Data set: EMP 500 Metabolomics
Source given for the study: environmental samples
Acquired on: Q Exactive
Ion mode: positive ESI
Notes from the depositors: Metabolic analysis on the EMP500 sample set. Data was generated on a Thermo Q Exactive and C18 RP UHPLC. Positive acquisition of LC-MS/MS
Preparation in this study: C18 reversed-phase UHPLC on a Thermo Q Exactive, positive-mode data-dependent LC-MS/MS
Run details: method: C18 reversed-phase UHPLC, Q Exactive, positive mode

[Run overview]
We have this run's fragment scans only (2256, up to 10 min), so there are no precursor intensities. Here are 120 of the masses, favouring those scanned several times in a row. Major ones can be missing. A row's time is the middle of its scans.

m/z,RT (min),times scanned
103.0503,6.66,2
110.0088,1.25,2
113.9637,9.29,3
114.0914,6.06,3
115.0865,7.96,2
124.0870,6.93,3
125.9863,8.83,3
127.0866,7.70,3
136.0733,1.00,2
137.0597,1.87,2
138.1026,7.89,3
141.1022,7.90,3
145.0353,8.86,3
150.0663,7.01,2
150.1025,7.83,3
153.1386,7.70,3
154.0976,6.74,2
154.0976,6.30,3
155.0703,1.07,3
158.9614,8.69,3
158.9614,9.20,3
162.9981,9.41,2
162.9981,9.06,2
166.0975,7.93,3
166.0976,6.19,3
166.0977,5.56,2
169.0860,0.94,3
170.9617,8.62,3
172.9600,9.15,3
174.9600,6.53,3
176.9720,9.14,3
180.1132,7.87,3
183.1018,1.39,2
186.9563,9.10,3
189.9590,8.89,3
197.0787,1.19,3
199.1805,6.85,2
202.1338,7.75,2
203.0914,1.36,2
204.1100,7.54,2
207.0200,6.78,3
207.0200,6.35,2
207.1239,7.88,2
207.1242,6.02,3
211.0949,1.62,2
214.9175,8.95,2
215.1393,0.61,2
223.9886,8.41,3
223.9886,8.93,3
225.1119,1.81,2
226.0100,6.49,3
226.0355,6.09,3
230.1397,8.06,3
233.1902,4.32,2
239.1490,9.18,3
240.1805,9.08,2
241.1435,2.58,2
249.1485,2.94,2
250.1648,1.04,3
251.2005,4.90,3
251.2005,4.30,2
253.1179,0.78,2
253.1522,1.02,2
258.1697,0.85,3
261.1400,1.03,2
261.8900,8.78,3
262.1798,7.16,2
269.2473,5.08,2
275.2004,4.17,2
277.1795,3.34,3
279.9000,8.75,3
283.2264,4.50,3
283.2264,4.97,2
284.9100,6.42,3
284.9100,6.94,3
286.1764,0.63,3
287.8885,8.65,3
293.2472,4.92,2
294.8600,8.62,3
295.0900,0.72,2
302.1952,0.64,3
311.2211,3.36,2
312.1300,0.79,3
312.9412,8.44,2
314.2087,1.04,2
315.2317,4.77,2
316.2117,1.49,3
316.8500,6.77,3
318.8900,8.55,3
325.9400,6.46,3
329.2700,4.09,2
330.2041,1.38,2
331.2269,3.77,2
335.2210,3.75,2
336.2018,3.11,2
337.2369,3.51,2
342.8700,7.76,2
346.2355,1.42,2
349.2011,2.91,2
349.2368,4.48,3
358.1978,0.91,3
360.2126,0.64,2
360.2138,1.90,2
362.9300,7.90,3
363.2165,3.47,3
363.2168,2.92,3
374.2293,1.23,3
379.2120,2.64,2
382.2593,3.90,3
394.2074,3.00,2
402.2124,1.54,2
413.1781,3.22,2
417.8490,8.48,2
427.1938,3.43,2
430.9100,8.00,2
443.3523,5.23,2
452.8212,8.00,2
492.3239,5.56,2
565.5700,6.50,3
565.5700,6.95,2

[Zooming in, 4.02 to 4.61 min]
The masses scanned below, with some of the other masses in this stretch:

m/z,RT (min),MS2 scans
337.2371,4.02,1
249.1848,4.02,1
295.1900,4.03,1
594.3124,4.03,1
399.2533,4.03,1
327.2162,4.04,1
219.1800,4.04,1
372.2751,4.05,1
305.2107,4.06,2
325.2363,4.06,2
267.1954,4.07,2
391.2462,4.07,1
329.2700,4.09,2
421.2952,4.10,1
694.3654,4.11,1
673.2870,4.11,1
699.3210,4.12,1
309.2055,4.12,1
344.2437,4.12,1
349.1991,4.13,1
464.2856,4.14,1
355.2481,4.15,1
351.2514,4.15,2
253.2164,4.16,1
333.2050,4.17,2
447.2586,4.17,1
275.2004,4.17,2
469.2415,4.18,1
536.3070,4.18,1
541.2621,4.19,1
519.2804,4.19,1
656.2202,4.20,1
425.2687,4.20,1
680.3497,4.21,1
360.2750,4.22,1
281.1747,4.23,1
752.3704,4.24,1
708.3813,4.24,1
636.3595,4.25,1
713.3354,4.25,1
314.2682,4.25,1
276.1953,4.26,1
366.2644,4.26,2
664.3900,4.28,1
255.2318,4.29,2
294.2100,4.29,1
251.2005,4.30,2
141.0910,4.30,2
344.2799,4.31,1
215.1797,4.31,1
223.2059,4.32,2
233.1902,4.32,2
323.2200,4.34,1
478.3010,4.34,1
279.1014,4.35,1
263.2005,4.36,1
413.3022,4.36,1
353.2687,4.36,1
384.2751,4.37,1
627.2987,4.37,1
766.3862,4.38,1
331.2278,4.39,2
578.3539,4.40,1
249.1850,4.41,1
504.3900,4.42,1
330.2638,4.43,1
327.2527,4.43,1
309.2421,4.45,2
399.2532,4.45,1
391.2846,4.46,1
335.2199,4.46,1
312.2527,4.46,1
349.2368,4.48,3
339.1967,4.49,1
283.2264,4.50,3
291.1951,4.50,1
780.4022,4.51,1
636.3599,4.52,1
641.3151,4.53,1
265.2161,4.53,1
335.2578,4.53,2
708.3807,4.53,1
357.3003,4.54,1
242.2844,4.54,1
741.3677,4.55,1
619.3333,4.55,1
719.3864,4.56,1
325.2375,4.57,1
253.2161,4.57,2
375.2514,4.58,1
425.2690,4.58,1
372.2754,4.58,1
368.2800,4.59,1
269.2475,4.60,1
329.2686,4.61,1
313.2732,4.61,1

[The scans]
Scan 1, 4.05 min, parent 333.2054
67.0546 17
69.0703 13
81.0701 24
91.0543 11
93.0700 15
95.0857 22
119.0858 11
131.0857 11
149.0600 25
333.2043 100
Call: Best ion formula, uncertain: C18H30NaO4+. Estimated probability 0.56.
Annotated peaks: 67.0546 C5H7+; 69.0703 C5H9+; 81.0701 C6H9+; 91.0543 C7H7+; 93.0700 C7H9+; 95.0857 C7H11+; 119.0858 C9H11+; 131.0857 C10H11+; 149.0600 C9H9O2+; 333.2043 precursor

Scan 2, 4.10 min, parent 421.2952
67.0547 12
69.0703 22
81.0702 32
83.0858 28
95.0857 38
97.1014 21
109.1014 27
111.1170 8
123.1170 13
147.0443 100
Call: [M+H]+ of C25H40O5; a weak lead is O=C(C=Cc1ccc(O)cc1)OC(CCCCCCO)CCCCCCCCCO or something close to it. Estimated probability 0.51.
Candidates for C25H40O5 [M+H]+, with the chance of each: O=C(C=Cc1ccc(O)cc1)OC(CCCCCCO)CCCCCCCCCO, p=0.32; other, p=0.68
Annotated peaks: 67.0547 C5H7+; 69.0703 C5H9+; 81.0702 C6H9+; 83.0858 C6H11+; 95.0857 C7H11+; 97.1014 C7H13+; 109.1014 C8H13+; 111.1170 C8H15+; 123.1170 C9H15+; 147.0443 C9H7O2+

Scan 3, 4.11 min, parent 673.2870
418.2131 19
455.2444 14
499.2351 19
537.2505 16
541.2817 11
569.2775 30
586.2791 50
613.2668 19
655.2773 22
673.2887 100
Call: Tentative formulas, best first: C35H45O13+, score 0.72. If right, neutral C35H44O13, [M+H]+. Under C35H45O13+: assigned ions: 655.2773 C35H43O12+, 613.2668 C33H41O11+, 569.2775 C32H41O9+, 541.2817 C31H41O8+, 537.2505 C31H37O8+, 499.2351 C28H35O8+, 455.2444 C27H35O6+. Neutral losses: H2O to 655.2773, C2H4O2 to 613.2668.

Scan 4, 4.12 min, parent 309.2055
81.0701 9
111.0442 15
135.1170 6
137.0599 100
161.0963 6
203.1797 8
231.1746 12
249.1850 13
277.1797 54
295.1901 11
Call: C18H29O4+; most likely C18H28O4 as [M+H]+. No structure assigned. Estimated probability 0.80.
Annotated peaks: 81.0701 C6H9+; 111.0442 C6H7O2+ (C12H22O2 lost); 135.1170 C10H15+ (C8H14O4 lost); 137.0599 C8H9O2+ (C10H20O2 lost); 161.0963 C11H13O+ (C7H16O3 lost); 203.1797 C15H23+ (C3H6O4 lost); 231.1746 C16H23O+ (C2H6O3 lost); 249.1850 C16H25O2+ (C2H4O2 lost); 277.1797 C17H25O3+ (CH4O lost); 295.1901 C17H27O4+ (CH2 lost)

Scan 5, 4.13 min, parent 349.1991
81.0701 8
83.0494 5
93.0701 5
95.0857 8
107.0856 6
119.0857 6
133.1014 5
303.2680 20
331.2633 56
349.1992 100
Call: Best ion formula, uncertain: C20H29O5+. This scan alone may not settle the call.

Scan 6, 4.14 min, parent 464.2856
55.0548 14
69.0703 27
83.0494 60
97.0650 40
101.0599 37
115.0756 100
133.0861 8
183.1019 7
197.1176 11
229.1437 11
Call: [M+NH4]+ of C22H38O9; a weak lead is CCCCC(O)CC(=O)OC(CCC)CC(=O)OC(CC)CC(=O)OC(C)CC(=O)O or something close to it. Estimated probability 0.51.
Annotated peaks: 55.0548 C4H7+; 69.0703 C5H9+; 83.0494 C5H7O+; 97.0650 C6H9O+; 101.0599 C5H9O2+; 115.0756 C6H11O2+; 133.0861 C6H13O3+; 183.1019 C10H15O3+; 197.1176 C11H17O3+; 229.1437 C12H21O4+

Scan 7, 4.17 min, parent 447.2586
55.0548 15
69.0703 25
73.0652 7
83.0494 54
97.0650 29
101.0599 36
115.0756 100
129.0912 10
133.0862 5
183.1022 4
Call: Comes out with scan 6, and together they fit one molecule, C22H38O9, as [M+NH4]+ there and [M+H]+ here. The ion is then C22H39O9+.
Annotated peaks: 55.0548 C4H7+; 69.0703 C5H9+; 73.0652 C4H9O+; 83.0494 C5H7O+; 97.0650 C6H9O+; 101.0599 C5H9O2+; 115.0756 C6H11O2+; 129.0912 C7H13O2+; 133.0862 C6H13O3+

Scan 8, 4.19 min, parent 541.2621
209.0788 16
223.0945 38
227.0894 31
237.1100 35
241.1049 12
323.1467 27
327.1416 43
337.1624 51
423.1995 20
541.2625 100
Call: C25H42NaO11+; most likely C25H42O11 as [M+Na]+. No structure assigned. Estimated probability 0.88.
Annotated peaks: 209.0788 C9H14NaO4+; 223.0945 C10H16NaO4+; 227.0894 C9H16NaO5+; 237.1100 C11H18NaO4+; 241.1049 C10H18NaO5+; 323.1467 C15H24NaO6+; 327.1416 C14H24NaO7+; 337.1624 C16H26NaO6+; 541.2625 precursor

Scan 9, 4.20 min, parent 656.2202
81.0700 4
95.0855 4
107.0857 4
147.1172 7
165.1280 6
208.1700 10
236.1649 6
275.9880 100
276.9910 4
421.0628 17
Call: Fragments with one fitting formula: 165.1280 C11H17O+, 147.1172 C11H15+.

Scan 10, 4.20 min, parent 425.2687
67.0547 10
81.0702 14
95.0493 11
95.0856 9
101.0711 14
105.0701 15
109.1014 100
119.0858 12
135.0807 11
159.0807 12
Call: [M+H]+ of C27H36O4; a weak lead is Apo-10a(2)-fucoxanthinal, CC(C=CC=O)=CC=CC=C(C)C=CC=C(C)C(=O)CC12OC1(C)CC(O)CC2(C)C or something close to it. Estimated probability 0.51. Class: Prenol lipids.
Candidates for C27H36O4 [M+H]+, with the chance of each: Apo-10a(2)-fucoxanthinal, CC(C=CC=O)=CC=CC=C(C)C=CC=C(C)C(=O)CC12OC1(C)CC(O)CC2(C)C, p=0.40; CC(C=CC=O)=CC=CC=C(C)C=CC=C(C)C(=O)CC(=O)C1(C)CC(O)CC1(C)C (in silico), p=0.05; other, p=0.55
Annotated peaks: 67.0547 C5H7+; 81.0702 C6H9+; 95.0493 C6H7O+; 95.0856 C7H11+; 105.0701 C8H9+; 109.1014 C8H13+; 119.0858 C9H11+; 135.0807 C9H11O+; 159.0807 C11H11O+

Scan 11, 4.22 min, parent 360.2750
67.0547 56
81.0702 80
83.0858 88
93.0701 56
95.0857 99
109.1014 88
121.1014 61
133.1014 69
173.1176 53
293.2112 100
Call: Tentatively the lipid FA 18:2;O3 methyl ester (C19H34O5, [M+NH4]+). Estimated probability 0.52.
Annotated peaks: 67.0547 C5H7+; 81.0702 C6H9+; 83.0858 C6H11+; 93.0701 C7H9+; 95.0857 C7H11+; 109.1014 C8H13+; 121.1014 C9H13+; 133.1014 C10H13+; 173.1176 C9H17O3+ (C10H21NO2 lost); 293.2112 C18H29O3+

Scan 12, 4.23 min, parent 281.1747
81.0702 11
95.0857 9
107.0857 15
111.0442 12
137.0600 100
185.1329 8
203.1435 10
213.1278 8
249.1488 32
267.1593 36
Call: C16H25O4+; most likely C16H24O4 as [M+H]+. No structure assigned. Estimated probability 0.85.
Annotated peaks: 81.0702 C6H9+; 95.0857 C7H11+ (C9H14O4 lost); 107.0857 C8H11+ (C8H14O4 lost); 111.0442 C6H7O2+ (C10H18O2 lost); 137.0600 C8H9O2+ (C8H16O2 lost); 185.1329 C14H17+; 203.1435 C14H19O+ (C2H6O3 lost); 213.1278 C15H17O+; 249.1488 C15H21O3+ (CH4O lost); 267.1593 C15H23O4+ (CH2 lost)

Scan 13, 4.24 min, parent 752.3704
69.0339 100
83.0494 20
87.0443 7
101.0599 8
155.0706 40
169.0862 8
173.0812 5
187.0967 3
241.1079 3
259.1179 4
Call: C34H58NO17+; most likely C34H54O17 as [M+NH4]+. No structure assigned. Estimated probability 0.89. Class: Carboxylic acids and derivatives.
Candidates for C34H54O17 [M+NH4]+, with the chance of each: CCOC(=O)CC(C)OC(=O)CC(C)OC(=O)CC(C)OC(=O)CC(C)OC(=O)CC(C)OC(=O)CC(C)OC(=O)CC(C)OC(=O)CC(C)O (in silico), p=0.21; other, p=0.79
Annotated peaks: 69.0339 C4H5O+; 83.0494 C5H7O+; 87.0443 C4H7O2+; 101.0599 C5H9O2+; 155.0706 C8H11O3+; 169.0862 C9H13O3+; 173.0812 C8H13O4+; 259.1179 C12H19O6+

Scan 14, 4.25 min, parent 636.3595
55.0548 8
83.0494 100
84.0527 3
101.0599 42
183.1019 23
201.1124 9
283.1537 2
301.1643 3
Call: C30H54NO13+; most likely C30H50O13 as [M+NH4]+. No structure assigned. Estimated probability 0.83.
Annotated peaks: 55.0548 C4H7+; 83.0494 C5H7O+; 101.0599 C5H9O2+; 183.1019 C10H15O3+; 201.1124 C10H17O4+

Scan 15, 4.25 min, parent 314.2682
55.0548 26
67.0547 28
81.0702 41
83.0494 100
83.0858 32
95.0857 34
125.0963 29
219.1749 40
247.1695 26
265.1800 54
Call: Tentatively the lipid FA 18:2;O (C18H32O3, [M+NH4]+). Estimated probability 0.52.
Annotated peaks: 55.0548 C4H7+; 67.0547 C5H7+; 81.0702 C6H9+; 83.0494 C5H7O+; 83.0858 C6H11+; 95.0857 C7H11+; 125.0963 C8H13O+ (C10H23NO2 lost); 219.1749 C15H23O+

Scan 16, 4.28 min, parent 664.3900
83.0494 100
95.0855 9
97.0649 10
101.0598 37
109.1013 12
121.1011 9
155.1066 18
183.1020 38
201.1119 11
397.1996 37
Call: Tentative formulas, best first: C32H58NO13+, score 0.26. Fragments with one fitting formula: 121.1011 C9H13+, 109.1013 C8H13+, 95.0855 C7H11+.

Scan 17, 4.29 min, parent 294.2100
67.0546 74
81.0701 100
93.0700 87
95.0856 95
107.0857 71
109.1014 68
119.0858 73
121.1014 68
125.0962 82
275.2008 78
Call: Tentative formulas, best first: C14H32NO3S+, score 0.15. Fragments with one fitting formula: 93.0700 C7H9+, 81.0701 C6H9+, 67.0546 C5H7+.

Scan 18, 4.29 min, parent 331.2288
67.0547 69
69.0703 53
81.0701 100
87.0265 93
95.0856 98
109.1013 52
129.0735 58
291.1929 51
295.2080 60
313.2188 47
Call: Ion formula C21H31O3+; adduct and structure open. This scan alone may not settle the call. Estimated probability 0.93.
Annotated peaks: 67.0547 C5H7+; 69.0703 C5H9+; 81.0701 C6H9+; 95.0856 C7H11+; 109.1013 C8H13+; 295.2080 C21H27O+ (2 H2O lost)

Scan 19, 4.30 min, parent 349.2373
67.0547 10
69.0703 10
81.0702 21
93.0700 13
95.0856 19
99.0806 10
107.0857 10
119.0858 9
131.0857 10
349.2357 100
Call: C19H34NaO4+; most likely C19H34O4 as [M+Na]+. No structure assigned. This ion alone may not settle the call. Estimated probability 0.72.
Annotated peaks: 67.0547 C5H7+; 69.0703 C5H9+; 81.0702 C6H9+; 93.0700 C7H9+; 95.0856 C7H11+; 99.0806 C6H11O+; 107.0857 C8H11+; 119.0858 C9H11+; 131.0857 C10H11+; 349.2357 precursor

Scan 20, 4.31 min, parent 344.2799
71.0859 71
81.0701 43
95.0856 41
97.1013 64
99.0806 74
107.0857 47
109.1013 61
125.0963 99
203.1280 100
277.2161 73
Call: C19H38NO4+; most likely C19H34O4 as [M+NH4]+. No structure assigned. Estimated probability 0.89.
Annotated peaks: 71.0859 C5H11+; 81.0701 C6H9+; 95.0856 C7H11+; 97.1013 C7H13+; 99.0806 C6H11O+; 107.0857 C8H11+; 109.1013 C8H13+; 125.0963 C8H13O+; 203.1280 C10H19O4+ (C9H19N lost); 277.2161 C18H29O2+

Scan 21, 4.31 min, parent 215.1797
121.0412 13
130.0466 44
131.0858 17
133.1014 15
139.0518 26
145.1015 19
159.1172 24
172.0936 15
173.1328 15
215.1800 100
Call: Ion formula C16H23+; adduct and structure open. Estimated probability 0.93.
Annotated peaks: 131.0858 C10H11+ (C6H12 lost); 133.1014 C10H13+ (C6H10 lost); 145.1015 C11H13+ (C5H10 lost); 159.1172 C12H15+ (C4H8 lost); 173.1328 C13H17+ (C3H6 lost); 215.1800 precursor

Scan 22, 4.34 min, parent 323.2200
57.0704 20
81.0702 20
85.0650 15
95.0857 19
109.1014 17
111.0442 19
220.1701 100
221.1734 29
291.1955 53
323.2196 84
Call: Ion formula C19H31O4+; adduct and structure open. This scan alone may not settle the call. Estimated probability 0.94.
Annotated peaks: 57.0704 C4H9+; 81.0702 C6H9+; 85.0650 C5H9O+; 95.0857 C7H11+; 109.1014 C8H13+; 111.0442 C6H7O2+; 291.1955 C18H27O3+ (CH4O lost); 323.2196 precursor

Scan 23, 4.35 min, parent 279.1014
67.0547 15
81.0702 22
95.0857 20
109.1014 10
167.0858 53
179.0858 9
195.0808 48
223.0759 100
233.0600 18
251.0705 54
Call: C18H15O3+; most likely C18H14O3 as [M+H]+. No structure assigned. Estimated probability 0.81.
Candidates, with the chance of each: 2-ethoxy-3-phenylnaphthalene-1,4-dione, CCOC1=C(c2ccccc2)C(=O)c2ccccc2C1=O as [M+H]+, p=0.49; 2-ethoxy-6-phenylnaphthalene-1,4-dione, CCOC1=CC(=O)c2cc(-c3ccccc3)ccc2C1=O as [M+H]+, p=0.07; ethyl 2-[3-(2-hydroxyphenyl)prop-2-enoyl]benzoate, CCOC(=O)c1ccccc1C(=O)C=Cc1ccccc1O as [M+H-H2O]+, p=0.04; CCOC1=C(c2ccccc2)C(=O)C(=O)c2ccccc21 as [M+H]+ (in silico), p=0.03; other, p=0.37
Annotated peaks: 67.0547 C5H7+; 81.0702 C6H9+ (C12H6O3 lost); 167.0858 C13H11+ (C5H4O3 lost); 179.0858 C14H11+ (C4H4O3 lost); 195.0808 C14H11O+ (C4H4O2 lost); 223.0759 C15H11O2+ (C3H4O lost); 233.0600 C16H9O2+ (C2H6O lost); 251.0705 C16H11O3+ (C2H4 lost)

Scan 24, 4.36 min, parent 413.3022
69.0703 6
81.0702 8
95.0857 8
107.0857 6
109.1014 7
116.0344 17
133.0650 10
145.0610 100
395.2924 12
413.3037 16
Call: C22H41N2O5+; most likely C22H42N2O6 as [M+H-H2O]+. No structure assigned. Estimated probability 0.72. Class: Carboxylic acids and derivatives. This scan alone may not settle the call.
Annotated peaks: 69.0703 C5H9+; 81.0702 C6H9+; 95.0857 C7H11+; 107.0857 C8H11+; 109.1014 C8H13+; 116.0344 C4H6NO3+; 133.0650 C9H9O+; 145.0610 C5H9N2O3+; 395.2924 C22H39N2O4+ (H2O lost); 413.3037 precursor

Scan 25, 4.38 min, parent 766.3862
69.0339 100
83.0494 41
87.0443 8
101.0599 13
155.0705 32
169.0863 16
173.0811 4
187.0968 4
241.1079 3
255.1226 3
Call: Best ion formula, uncertain: C35H60NO17+. Estimated probability 0.68.
Annotated peaks: 69.0339 C4H5O+; 83.0494 C5H7O+; 87.0443 C4H7O2+; 101.0599 C5H9O2+; 155.0705 C8H11O3+; 169.0863 C9H13O3+; 173.0811 C8H13O4+

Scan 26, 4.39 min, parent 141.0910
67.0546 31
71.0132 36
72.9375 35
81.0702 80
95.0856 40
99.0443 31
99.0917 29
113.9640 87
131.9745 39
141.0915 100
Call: Neutral losses: C3H6 to 99.0443, CH2O2 to 95.0856, C2H4O2 to 81.0702. Fragments with one fitting formula: 99.0917 C5H11N2+, 95.0856 C7H11+, 81.0702 C6H9+, 71.0132 C3H3O2+, 67.0546 C5H7+.

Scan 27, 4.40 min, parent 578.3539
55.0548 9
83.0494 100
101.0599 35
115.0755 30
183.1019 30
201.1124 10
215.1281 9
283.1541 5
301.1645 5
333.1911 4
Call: Best ion formula, uncertain: C28H52NO11+. Estimated probability 0.81.
Annotated peaks: 55.0548 C4H7+; 83.0494 C5H7O+; 101.0599 C5H9O2+; 115.0755 C6H11O2+; 183.1019 C10H15O3+; 201.1124 C10H17O4+; 215.1281 C11H19O4+; 283.1541 C15H23O5+; 301.1645 C15H25O6+; 333.1911 C16H29O7+

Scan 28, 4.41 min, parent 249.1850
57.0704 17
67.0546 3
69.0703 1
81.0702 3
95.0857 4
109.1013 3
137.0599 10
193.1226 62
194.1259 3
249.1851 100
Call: [M+H]+ of C16H24O2, probably 3',5'-Bis(tert-butyl)-4'-hydroxyacetophenone, CC(=O)c1cc(C(C)(C)C)c(O)c(C(C)(C)C)c1. Estimated probability 0.74.
Candidates for C16H24O2 [M+H]+, with the chance of each: 3',5'-Bis(tert-butyl)-4'-hydroxyacetophenone, CC(=O)c1cc(C(C)(C)C)c(O)c(C(C)(C)C)c1, p=0.74; 1-(3,5-ditert-butyl-2-hydroxyphenyl)ethanone, CC(=O)c1cc(C(C)(C)C)cc(C(C)(C)C)c1O, p=0.03; 7-tert-butyl-2,2,8-trimethyl-3,4-dihydrochromen-6-ol, Cc1c2c(cc(O)c1C(C)(C)C)CCC(C)(C)O2, p=0.03; other, p=0.20
Annotated peaks: 57.0704 C4H9+ (C12H16O2 lost); 67.0546 C5H7+ (C11H18O2 lost); 81.0702 C6H9+ (C10H16O2 lost); 95.0857 C7H11+ (C9H14O2 lost); 109.1013 C8H13+ (C8H12O2 lost); 137.0599 C8H9O2+ (C8H16 lost); 193.1226 C12H17O2+ (C4H8 lost); 249.1851 precursor

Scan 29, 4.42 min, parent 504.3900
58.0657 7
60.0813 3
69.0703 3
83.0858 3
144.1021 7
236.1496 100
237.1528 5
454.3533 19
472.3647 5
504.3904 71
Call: Tentative formulas, best first: C27H54NO7+, score 0.70. Under C27H54NO7+: peaks explained: 472.3647 C26H50NO6+, 454.3533 C26H48NO5+, 236.1496 C10H22NO5+.

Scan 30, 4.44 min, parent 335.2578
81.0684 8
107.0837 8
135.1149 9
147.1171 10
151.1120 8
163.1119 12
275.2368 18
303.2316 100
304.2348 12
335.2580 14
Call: C21H35O3+; most likely C21H34O3 as [M+H]+. No structure assigned. Estimated probability 0.89.
Annotated peaks: 147.1171 C11H15+ (C10H20O3 lost); 151.1120 C10H15O+ (C11H20O2 lost); 163.1119 C11H15O+ (C10H20O2 lost); 275.2368 C19H31O+ (C2H4O2 lost); 303.2316 C20H31O2+ (CH4O lost); 335.2580 precursor

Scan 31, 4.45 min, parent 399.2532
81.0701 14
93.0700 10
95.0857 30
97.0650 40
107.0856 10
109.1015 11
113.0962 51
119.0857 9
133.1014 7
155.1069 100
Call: C25H35O4+; most likely C25H34O4 as [M+H]+. No structure assigned. Estimated probability 0.84.
Candidates for C25H34O4 [M+H]+, with the chance of each: CC(C=O)=CC=CC=C(C)C=CC=C(C)C(O)=CC(=O)C1(C)CC(O)CC1(C)C, p=0.13; CC(=O)CC(O)CC(C)=C(C)CC(=O)C(C)=CC=CC(C)=CC=CC=C(C)C=O, p=0.09; other, p=0.78
Annotated peaks: 81.0701 C6H9+; 93.0700 C7H9+; 95.0857 C7H11+; 97.0650 C6H9O+; 107.0856 C8H11+; 109.1015 C8H13+; 113.0962 C7H13O+; 119.0857 C9H11+; 133.1014 C10H13+; 155.1069 C9H15O2+

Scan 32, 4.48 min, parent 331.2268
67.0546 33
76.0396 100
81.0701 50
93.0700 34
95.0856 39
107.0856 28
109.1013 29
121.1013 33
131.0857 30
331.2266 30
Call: Best ion formula, uncertain: C19H32NaO3+. Estimated probability 0.59.
Annotated peaks: 67.0546 C5H7+; 81.0701 C6H9+; 93.0700 C7H9+; 95.0856 C7H11+; 107.0856 C8H11+; 109.1013 C8H13+; 121.1013 C9H13+; 131.0857 C10H11+; 331.2266 precursor

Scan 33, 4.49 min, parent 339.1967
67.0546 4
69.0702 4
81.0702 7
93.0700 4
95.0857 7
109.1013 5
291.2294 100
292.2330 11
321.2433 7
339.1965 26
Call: Best ion formula, uncertain: C22H27O3+. This scan alone may not settle the call. Some main peaks are unassigned, so the spectrum may be mixed.

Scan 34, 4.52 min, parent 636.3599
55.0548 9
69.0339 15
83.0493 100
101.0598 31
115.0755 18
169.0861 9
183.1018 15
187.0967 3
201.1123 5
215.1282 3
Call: C30H54NO13+; most likely C30H50O13 as [M+NH4]+. No structure assigned. Estimated probability 0.82.
Annotated peaks: 55.0548 C4H7+; 69.0339 C4H5O+; 83.0493 C5H7O+; 101.0598 C5H9O2+; 115.0755 C6H11O2+; 169.0861 C9H13O3+; 183.1018 C10H15O3+; 201.1123 C10H17O4+

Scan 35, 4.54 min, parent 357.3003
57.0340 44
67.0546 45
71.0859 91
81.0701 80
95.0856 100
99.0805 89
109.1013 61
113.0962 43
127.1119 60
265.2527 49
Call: C21H41O4+; most likely C21H40O4 as [M+H]+. No structure assigned. Estimated probability 0.96. Class: Glycerolipids.
Annotated peaks: 57.0340 C3H5O+; 67.0546 C5H7+; 71.0859 C5H11+; 81.0701 C6H9+; 95.0856 C7H11+; 99.0805 C6H11O+; 109.1013 C8H13+; 113.0962 C7H13O+; 127.1119 C8H15O+; 265.2527 C18H33O+ (C3H8O3 lost)

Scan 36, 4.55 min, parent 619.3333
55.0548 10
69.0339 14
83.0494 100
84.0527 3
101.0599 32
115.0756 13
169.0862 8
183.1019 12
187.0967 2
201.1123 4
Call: Elutes with scan 34, and together they fit one molecule, C30H50O13, as [M+NH4]+ there and [M+H]+ here. So this ion is probably C30H51O13+.
Annotated peaks: 55.0548 C4H7+; 69.0339 C4H5O+; 83.0494 C5H7O+; 101.0599 C5H9O2+; 115.0756 C6H11O2+; 169.0862 C9H13O3+; 183.1019 C10H15O3+; 201.1123 C10H17O4+

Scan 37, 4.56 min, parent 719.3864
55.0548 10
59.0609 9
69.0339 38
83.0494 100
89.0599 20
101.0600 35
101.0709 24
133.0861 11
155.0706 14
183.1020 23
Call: Best ion formula, uncertain: C35H59O15+. This ion alone may not settle the call. Estimated probability 0.82.
Annotated peaks: 55.0548 C4H7+; 69.0339 C4H5O+; 83.0494 C5H7O+; 89.0599 C4H9O2+; 101.0600 C5H9O2+; 133.0861 C6H13O3+; 155.0706 C8H11O3+; 183.1020 C10H15O3+

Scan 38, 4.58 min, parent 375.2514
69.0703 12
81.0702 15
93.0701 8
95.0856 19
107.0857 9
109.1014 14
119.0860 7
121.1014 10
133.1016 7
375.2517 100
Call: C23H35O4+; most likely C23H34O4 as [M+H]+. No structure assigned. This scan alone may not settle the call. Estimated probability 0.74.
Annotated peaks: 69.0703 C5H9+; 81.0702 C6H9+; 93.0701 C7H9+; 95.0856 C7H11+; 107.0857 C8H11+; 109.1014 C8H13+; 119.0860 C9H11+; 121.1014 C9H13+; 133.1016 C10H13+; 375.2517 precursor

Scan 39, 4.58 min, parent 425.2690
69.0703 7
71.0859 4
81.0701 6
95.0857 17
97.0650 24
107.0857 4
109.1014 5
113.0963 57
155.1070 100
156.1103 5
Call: Best ion formula, uncertain: C27H37O4+. Estimated probability 0.59.
Annotated peaks: 69.0703 C5H9+; 81.0701 C6H9+; 95.0857 C7H11+; 97.0650 C6H9O+; 107.0857 C8H11+; 109.1014 C8H13+; 113.0963 C7H13O+; 155.1070 C9H15O2+

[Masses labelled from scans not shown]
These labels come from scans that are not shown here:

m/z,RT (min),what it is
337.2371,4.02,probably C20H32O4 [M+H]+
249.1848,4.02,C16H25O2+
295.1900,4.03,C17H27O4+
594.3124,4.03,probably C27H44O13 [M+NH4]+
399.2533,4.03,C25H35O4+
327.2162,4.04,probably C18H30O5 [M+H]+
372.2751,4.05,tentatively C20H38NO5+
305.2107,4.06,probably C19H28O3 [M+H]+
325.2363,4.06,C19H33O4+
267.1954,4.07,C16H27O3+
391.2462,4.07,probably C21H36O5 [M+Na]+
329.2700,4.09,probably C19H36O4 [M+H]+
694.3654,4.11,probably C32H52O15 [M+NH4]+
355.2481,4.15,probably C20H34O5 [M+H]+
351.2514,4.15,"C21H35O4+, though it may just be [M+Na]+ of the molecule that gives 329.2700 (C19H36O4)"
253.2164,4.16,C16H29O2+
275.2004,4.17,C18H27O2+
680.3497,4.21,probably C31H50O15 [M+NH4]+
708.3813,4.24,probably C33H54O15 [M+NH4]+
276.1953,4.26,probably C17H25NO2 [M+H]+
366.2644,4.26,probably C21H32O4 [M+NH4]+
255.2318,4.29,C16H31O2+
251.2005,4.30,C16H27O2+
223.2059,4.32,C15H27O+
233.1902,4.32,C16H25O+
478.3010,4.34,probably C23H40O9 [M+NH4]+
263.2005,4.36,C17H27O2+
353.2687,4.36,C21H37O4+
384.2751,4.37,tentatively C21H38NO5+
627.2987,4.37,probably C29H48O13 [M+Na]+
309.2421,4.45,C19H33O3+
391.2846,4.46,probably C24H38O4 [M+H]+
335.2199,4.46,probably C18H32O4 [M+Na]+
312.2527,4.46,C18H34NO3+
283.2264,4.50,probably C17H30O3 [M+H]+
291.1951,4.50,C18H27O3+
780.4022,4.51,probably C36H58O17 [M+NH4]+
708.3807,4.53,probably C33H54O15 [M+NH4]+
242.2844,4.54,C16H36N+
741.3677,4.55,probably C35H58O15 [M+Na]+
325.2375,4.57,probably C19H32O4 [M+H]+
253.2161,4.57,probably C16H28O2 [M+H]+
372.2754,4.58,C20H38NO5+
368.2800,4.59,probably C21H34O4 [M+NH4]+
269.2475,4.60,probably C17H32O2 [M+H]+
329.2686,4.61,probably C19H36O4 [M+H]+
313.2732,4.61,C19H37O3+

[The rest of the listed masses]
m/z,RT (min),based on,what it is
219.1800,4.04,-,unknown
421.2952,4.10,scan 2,"tentatively O=C(C=Cc1ccc(O)cc1)OC(CCCCCCO)CCCCCCCCCO or an isomer, C25H40O5 [M+H]+"
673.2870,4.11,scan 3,unknown
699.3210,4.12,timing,probably [M+Na]+ of the molecule that gives 694.3654 (C32H52O15)
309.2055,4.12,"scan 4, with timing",probably [M+H-H2O]+ of the molecule that gives 327.2162 (C18H30O5)
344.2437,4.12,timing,probably [M+NH4]+ of the molecule that gives 327.2162 (C18H30O5)
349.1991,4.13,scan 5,tentatively C20H29O5+
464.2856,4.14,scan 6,"tentatively CCCCC(O)CC(=O)OC(CCC)CC(=O)OC(CC)CC(=O)OC(C)CC(=O)O or an isomer, C22H38O9 [M+NH4]+"
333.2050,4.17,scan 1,tentatively C18H30NaO4+
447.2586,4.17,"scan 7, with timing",probably [M+H]+ of the molecule that gives 464.2856 (C22H38O9)
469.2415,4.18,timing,probably [M+Na]+ of the molecule that gives 464.2856 (C22H38O9)
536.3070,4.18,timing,probably [M+NH4]+ of the molecule that gives 541.2621 (C25H42O11)
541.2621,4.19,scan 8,probably C25H42O11 [M+Na]+
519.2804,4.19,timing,probably [M+H]+ of the molecule that gives 541.2621 (C25H42O11)
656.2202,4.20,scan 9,unknown
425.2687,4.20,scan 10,"tentatively Apo-10a(2)-fucoxanthinal or an isomer, C27H36O4 [M+H]+"
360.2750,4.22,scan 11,"tentatively FA 18:2;O3 methyl ester, C19H34O5 [M+NH4]+"
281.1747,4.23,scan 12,probably C16H24O4 [M+H]+
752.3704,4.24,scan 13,probably C34H54O17 [M+NH4]+
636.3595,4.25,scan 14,probably C30H50O13 [M+NH4]+
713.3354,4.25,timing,probably [M+Na]+ of the molecule that gives 708.3813 (C33H54O15)
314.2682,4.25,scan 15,"tentatively FA 18:2;O, C18H32O3 [M+NH4]+"
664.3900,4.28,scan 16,unknown
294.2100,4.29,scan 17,unknown
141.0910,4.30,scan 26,unknown
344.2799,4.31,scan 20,probably C19H34O4 [M+NH4]+
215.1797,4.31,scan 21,C16H23+
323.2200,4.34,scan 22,probably C19H31O4+
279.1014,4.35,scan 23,probably C18H14O3 [M+H]+
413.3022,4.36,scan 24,probably C22H42N2O6 [M+H-H2O]+
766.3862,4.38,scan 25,tentatively C35H60NO17+
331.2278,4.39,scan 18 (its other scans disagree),probably C21H31O3+
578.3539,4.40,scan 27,tentatively C28H52NO11+
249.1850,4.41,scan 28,"likely 3',5'-Bis(tert-butyl)-4'-hydroxyacetophenone, C16H24O2 [M+H]+, usually a lab contaminant"
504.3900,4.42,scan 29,unknown
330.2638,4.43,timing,probably [M+NH4]+ of the molecule that gives 335.2199 (C18H32O4)
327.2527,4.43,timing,probably [M+H]+ of the molecule that gives 349.2368 (C19H34O4)
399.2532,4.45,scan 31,probably C25H34O4 [M+H]+
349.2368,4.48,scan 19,probably C19H34O4 [M+Na]+
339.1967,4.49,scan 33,tentatively C22H27O3+ (the spectrum may be mixed)
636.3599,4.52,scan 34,probably C30H50O13 [M+NH4]+
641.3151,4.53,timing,probably [M+Na]+ of the molecule that gives 636.3599 (C30H50O13)
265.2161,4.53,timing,probably [M+H-H2O]+ of the molecule that gives 283.2264 (C17H30O3)
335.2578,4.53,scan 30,probably C21H34O3 [M+H]+
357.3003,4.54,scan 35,probably C21H40O4 [M+H]+
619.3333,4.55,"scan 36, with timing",probably [M+H]+ of the molecule that gives 636.3599 (C30H50O13)
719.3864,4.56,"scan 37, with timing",probably [M+H]+ of the molecule that gives 741.3677 (C35H58O15)
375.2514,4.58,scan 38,probably C23H34O4 [M+H]+
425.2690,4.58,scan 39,tentatively C27H37O4+

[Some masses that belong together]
- At 4.04 min, 3 masses probably come from one molecule, C18H30O5: 327.2162 [M+H]+, 344.2437 [M+NH4]+ and 309.2055 [M+H-H2O]+.
- At 4.11 min, 2 masses probably come from one molecule, C32H52O15: 694.3654 [M+NH4]+ and 699.3210 [M+Na]+.
- At 4.14 min, 3 masses probably come from one molecule, tentatively CCCCC(O)CC(=O)OC(CCC)CC(=O)OC(CC)CC(=O)OC(C)CC(=O)O or an isomer (C22H38O9): 464.2856 [M+NH4]+, 447.2586 [M+H]+ and 469.2415 [M+Na]+.
- At 4.19 min, 3 masses probably come from one molecule, C25H42O11: 541.2621 [M+Na]+, 519.2804 [M+H]+ and 536.3070 [M+NH4]+.
- At 4.24 min, 2 masses probably come from one molecule, C33H54O15: 708.3813 [M+NH4]+ and 713.3354 [M+Na]+.
- At 4.46 min, 2 masses probably come from one molecule, C18H32O4: 335.2199 [M+Na]+ and 330.2638 [M+NH4]+.
- At 4.48 min, 2 masses probably come from one molecule, C19H34O4: 349.2368 [M+Na]+ and 327.2527 [M+H]+.
- At 4.50 min, 2 masses probably come from one molecule, C17H30O3: 283.2264 [M+H]+ and 265.2161 [M+H-H2O]+.
- At 4.52 min, 3 masses probably come from one molecule, C30H50O13: 636.3599 [M+NH4]+, 619.3333 [M+H]+ and 641.3151 [M+Na]+.
- At 4.55 min, 2 masses probably come from one molecule, C35H58O15: 741.3677 [M+Na]+ and 719.3864 [M+H]+.